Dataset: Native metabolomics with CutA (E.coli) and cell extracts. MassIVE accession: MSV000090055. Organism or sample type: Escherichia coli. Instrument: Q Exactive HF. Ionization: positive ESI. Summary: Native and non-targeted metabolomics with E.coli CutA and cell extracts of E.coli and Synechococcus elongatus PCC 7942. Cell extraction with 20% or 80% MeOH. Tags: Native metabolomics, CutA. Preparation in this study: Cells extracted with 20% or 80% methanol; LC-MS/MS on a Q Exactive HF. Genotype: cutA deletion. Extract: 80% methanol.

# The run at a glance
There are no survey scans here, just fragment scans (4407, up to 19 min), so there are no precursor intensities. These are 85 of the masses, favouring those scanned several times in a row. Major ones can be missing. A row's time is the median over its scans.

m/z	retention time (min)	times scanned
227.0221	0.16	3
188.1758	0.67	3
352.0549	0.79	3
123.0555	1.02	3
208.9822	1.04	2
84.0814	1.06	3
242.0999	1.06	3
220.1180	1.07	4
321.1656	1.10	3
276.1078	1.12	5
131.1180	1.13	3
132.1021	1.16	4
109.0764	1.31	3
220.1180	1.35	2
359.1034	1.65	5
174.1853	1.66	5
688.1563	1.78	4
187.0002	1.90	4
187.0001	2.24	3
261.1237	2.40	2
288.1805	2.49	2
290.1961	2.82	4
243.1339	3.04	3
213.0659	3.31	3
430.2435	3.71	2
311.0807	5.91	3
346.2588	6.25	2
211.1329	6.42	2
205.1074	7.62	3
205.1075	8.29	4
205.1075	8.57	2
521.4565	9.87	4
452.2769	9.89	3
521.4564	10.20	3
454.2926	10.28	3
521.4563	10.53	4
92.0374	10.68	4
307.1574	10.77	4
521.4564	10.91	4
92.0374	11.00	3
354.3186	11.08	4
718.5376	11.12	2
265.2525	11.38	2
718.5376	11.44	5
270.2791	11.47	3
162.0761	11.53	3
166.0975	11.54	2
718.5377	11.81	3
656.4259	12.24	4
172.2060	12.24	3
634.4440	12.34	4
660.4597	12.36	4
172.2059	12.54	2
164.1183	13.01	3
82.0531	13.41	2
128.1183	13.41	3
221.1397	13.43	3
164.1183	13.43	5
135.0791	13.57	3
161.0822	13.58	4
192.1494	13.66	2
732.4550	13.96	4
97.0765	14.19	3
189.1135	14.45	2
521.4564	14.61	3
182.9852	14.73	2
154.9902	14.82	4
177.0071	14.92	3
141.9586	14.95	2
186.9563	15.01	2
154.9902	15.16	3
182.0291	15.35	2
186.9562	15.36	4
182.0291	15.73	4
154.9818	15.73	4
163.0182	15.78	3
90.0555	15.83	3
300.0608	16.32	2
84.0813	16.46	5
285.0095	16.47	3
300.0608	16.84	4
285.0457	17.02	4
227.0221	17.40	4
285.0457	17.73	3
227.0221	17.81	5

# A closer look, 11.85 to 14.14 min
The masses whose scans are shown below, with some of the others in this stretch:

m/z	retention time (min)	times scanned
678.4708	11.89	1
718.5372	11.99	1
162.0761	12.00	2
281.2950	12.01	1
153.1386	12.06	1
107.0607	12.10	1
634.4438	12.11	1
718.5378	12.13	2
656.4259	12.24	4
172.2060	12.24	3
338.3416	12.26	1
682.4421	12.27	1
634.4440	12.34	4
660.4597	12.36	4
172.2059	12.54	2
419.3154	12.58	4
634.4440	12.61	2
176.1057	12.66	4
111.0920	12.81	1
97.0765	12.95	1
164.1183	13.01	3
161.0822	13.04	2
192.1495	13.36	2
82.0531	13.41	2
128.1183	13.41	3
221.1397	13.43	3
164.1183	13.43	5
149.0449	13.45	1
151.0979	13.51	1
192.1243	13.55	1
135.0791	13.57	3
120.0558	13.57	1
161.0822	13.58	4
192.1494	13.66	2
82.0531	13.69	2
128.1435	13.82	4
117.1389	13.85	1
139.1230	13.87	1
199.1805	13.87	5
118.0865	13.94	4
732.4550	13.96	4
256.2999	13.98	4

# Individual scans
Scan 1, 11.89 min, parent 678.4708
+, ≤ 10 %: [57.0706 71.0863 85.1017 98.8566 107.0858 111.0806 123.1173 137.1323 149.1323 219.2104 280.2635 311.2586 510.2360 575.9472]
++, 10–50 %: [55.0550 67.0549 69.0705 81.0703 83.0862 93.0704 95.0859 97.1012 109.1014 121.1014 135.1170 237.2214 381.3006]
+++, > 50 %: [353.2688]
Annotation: Tentative composition C35H69NO9P+. The call may need more than this one scan. Confidence 0.67.

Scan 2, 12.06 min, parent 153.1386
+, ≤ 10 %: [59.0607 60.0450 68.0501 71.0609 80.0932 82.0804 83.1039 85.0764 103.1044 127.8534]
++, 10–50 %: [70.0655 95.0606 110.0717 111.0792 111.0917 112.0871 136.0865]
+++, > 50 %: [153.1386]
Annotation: Losses from the precursor: C3H6 to 111.0917. Composition C9H17N2+; not identified further. Another ion of the same compound would help confirm this.

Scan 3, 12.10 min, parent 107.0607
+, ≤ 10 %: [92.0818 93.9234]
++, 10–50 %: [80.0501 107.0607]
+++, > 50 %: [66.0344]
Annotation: Losses from the precursor: HCN to 80.0501. Assigned product ions: 80.0501 C5H6N+, 66.0344 C4H4N+. Tentative composition C6H7N2+. Confidence 0.84.

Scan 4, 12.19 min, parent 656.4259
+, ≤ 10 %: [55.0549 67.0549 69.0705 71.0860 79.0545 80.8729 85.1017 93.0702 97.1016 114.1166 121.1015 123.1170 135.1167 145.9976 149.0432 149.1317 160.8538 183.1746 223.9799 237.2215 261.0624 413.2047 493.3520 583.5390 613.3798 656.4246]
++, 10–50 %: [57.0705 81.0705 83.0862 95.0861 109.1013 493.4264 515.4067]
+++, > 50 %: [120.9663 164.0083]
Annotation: Losses from the precursor: C2H8NO4P to 515.4067. Composition C33H64NNaO8P+; not identified further. Confidence 0.99. Class: Glycerophospholipids.

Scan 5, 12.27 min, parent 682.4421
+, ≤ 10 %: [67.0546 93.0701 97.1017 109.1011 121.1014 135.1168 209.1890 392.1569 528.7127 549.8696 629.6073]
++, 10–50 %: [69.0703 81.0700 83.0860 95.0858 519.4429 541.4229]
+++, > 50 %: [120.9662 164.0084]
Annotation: Losses from the precursor: C2H8NO4P to 541.4229. Composition C35H66NNaO8P+; not identified further. Confidence 0.99. Class: Glycerophospholipids.

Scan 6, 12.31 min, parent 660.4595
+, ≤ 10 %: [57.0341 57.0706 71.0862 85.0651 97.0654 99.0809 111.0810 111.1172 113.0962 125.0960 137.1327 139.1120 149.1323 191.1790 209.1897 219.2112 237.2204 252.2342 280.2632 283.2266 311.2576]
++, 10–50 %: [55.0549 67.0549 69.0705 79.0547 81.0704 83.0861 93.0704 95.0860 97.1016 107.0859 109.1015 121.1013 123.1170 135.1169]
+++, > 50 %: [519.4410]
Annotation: Fragments are those of a phosphatidylethanolamine. Mass fits PE 30:2, C35H66NO8P, as [M+H]+. Only the total of carbons and double bonds is known.

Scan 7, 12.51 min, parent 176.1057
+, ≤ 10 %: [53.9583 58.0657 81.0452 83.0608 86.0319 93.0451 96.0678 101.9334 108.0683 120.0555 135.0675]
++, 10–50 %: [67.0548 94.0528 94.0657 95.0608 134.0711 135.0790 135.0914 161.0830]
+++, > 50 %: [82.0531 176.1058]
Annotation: Small ions: 161.0830 C8H9N4+, 120.0555 C6H6N3+, 94.0657 C6H8N+, 67.0548 C5H7+, 58.0657 C3H8N+. Formula: undetermined. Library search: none.

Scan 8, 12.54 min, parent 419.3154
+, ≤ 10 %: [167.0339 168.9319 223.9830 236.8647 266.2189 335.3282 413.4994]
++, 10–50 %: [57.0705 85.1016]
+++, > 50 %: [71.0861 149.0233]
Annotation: Small ions: 149.0233 C8H5O3+, 85.1016 C6H13+, 71.0861 C5H11+. Formula: undetermined. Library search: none.

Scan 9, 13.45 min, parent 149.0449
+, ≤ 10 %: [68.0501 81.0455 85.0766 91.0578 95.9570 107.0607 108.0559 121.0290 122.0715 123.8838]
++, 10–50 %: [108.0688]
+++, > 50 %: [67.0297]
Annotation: Small ions: 67.0297 C3H3N2+. Formula: undetermined. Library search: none.

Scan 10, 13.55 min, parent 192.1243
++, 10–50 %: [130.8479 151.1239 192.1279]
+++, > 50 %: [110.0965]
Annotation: Ion C9H14N5+, likely [M+H]+ of C9H13N5; structure open. Confidence 0.88.
Candidates for C9H13N5 [M+H]+, with the chance of each: CC1=CCC=C1N(C)c1n[nH]c(N)n1 (0.11); CC1C=NN2N=CC(C(C)C)=NC2=N1 (0.07); CC1=CC(N(C)c2n[nH]c(N)n2)=CC1 (0.06); CC1=C(N(C)c2n[nH]c(N)n2)C=CC1 (0.04); 2-(5-cyclohexyltetrazol-1-yl)acetonitrile, N#CCn1nnnc1C1CCCCC1 (0.03); not listed (0.69)

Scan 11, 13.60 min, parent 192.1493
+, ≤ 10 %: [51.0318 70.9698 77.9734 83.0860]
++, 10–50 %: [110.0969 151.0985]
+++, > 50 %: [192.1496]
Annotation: Fragment formulas: 110.0969 C7H12N+, 83.0860 C6H11+. Tentative composition C11H18N3+. Confidence 0.66.

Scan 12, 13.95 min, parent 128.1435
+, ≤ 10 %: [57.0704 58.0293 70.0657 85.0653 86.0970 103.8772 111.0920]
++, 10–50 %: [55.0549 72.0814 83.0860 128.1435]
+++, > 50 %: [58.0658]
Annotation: Ion C8H18N+, likely [M+H]+ of C8H17N; structure open. Confidence 0.91. Class: Organonitrogen compounds.
Candidates for C8H17N [M+H]+, with the chance of each: N-ethylhex-2-en-1-amine, CCCC=CCNCC (0.10); N,N,4-trimethylpent-3-en-1-amine, CC(C)=CCCN(C)C (0.08); not listed (0.82)

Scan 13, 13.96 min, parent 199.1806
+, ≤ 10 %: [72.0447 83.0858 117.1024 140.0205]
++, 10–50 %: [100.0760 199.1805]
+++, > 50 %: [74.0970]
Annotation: Peaks explained: 100.0760 C5H10NO+, 83.0858 C6H11+, 74.0970 C4H12N+, 72.0447 C3H6NO+. Ion C11H23N2O+, likely [M+H]+ of C11H22N2O; structure open. Confidence 0.96. Class: Organic carbonic acids and derivatives.
Candidates for C11H22N2O [M+H]+, with the chance of each: 3-cyclohexyl-1,1-diethylurea, CCN(CC)C(=O)NC1CCCCC1 (0.20); not listed (0.80)

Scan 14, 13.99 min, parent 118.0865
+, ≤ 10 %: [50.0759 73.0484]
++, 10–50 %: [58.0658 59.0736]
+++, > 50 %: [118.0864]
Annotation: Composition C5H12NO2+; not identified further. Confidence 0.96. Class: Carboxylic acids and derivatives.

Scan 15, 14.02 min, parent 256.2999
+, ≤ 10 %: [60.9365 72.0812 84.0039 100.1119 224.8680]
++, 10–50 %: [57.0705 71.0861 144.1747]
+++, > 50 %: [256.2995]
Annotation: Composition C17H38N+; not identified further. Confidence 1.00. Class: Organonitrogen compounds.

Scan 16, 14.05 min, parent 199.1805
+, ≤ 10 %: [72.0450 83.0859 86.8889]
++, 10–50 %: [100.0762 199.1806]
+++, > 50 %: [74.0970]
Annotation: Fragments: 100.0762 C5H10NO+, 74.0970 C4H12N+, 72.0450 C3H6NO+. Ion C11H23N2O+, likely [M+H]+ of C11H22N2O; structure open. Confidence 0.96. Class: Organic carbonic acids and derivatives.
Candidates for C11H22N2O [M+H]+, with the chance of each: 3-cyclohexyl-1,1-diethylurea, CCN(CC)C(=O)NC1CCCCC1 (0.20); not listed (0.80)

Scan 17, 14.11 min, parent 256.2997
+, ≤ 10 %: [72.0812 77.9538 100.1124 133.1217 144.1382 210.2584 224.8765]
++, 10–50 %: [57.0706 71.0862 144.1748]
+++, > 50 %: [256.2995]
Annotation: Peaks explained: 144.1748 C9H22N+, 71.0862 C5H11+. Composition C17H38N+; not identified further. Confidence 1.00. Class: Organonitrogen compounds.

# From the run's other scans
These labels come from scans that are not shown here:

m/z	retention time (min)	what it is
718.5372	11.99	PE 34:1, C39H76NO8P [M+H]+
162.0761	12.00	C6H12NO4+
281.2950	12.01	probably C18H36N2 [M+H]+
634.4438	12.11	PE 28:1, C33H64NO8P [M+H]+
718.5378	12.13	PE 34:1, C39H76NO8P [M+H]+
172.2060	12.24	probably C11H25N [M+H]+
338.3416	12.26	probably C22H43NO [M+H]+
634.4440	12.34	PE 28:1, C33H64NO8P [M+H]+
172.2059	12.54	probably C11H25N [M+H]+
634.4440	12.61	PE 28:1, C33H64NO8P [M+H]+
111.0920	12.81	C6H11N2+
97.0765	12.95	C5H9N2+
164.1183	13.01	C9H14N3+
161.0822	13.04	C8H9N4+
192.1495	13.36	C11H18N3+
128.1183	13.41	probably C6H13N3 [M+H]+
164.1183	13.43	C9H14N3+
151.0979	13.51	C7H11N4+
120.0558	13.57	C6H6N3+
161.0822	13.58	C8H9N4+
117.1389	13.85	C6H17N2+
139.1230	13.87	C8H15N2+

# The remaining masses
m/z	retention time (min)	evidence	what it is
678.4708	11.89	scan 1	tentatively C35H69NO9P+
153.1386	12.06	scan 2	probably C9H17N2+
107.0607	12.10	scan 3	tentatively C6H7N2+
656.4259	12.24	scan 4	C33H64NNaO8P+
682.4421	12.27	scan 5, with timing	probably [M+Na]+ of the molecule that gives 660.4597 (PE 30:2)
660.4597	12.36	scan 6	PE 30:2, C35H66NO8P [M+H]+
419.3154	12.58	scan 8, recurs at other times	unlabelled (perhaps background, or a peak's tail)
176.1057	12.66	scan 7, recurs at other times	unlabelled (perhaps background, or a peak's tail)
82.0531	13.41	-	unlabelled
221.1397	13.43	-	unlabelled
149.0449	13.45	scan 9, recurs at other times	unlabelled (perhaps background, or a peak's tail)
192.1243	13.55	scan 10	probably C9H13N5 [M+H]+
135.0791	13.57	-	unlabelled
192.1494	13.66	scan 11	tentatively C11H18N3+
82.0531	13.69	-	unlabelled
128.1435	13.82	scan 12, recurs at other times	probably C8H17N [M+H]+ (perhaps background, or a peak's tail)
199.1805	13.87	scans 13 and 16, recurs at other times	probably C11H22N2O [M+H]+ (perhaps background, or a peak's tail)
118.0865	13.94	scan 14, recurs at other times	C5H12NO2+ (perhaps background, or a peak's tail)
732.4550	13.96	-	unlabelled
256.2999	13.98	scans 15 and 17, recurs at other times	C17H38N+ (perhaps background, or a peak's tail)

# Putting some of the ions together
- At 12.36 min, 2 masses probably come from one molecule, PE 30:2 (C35H66NO8P): 660.4597 [M+H]+ and 682.4421 [M+Na]+.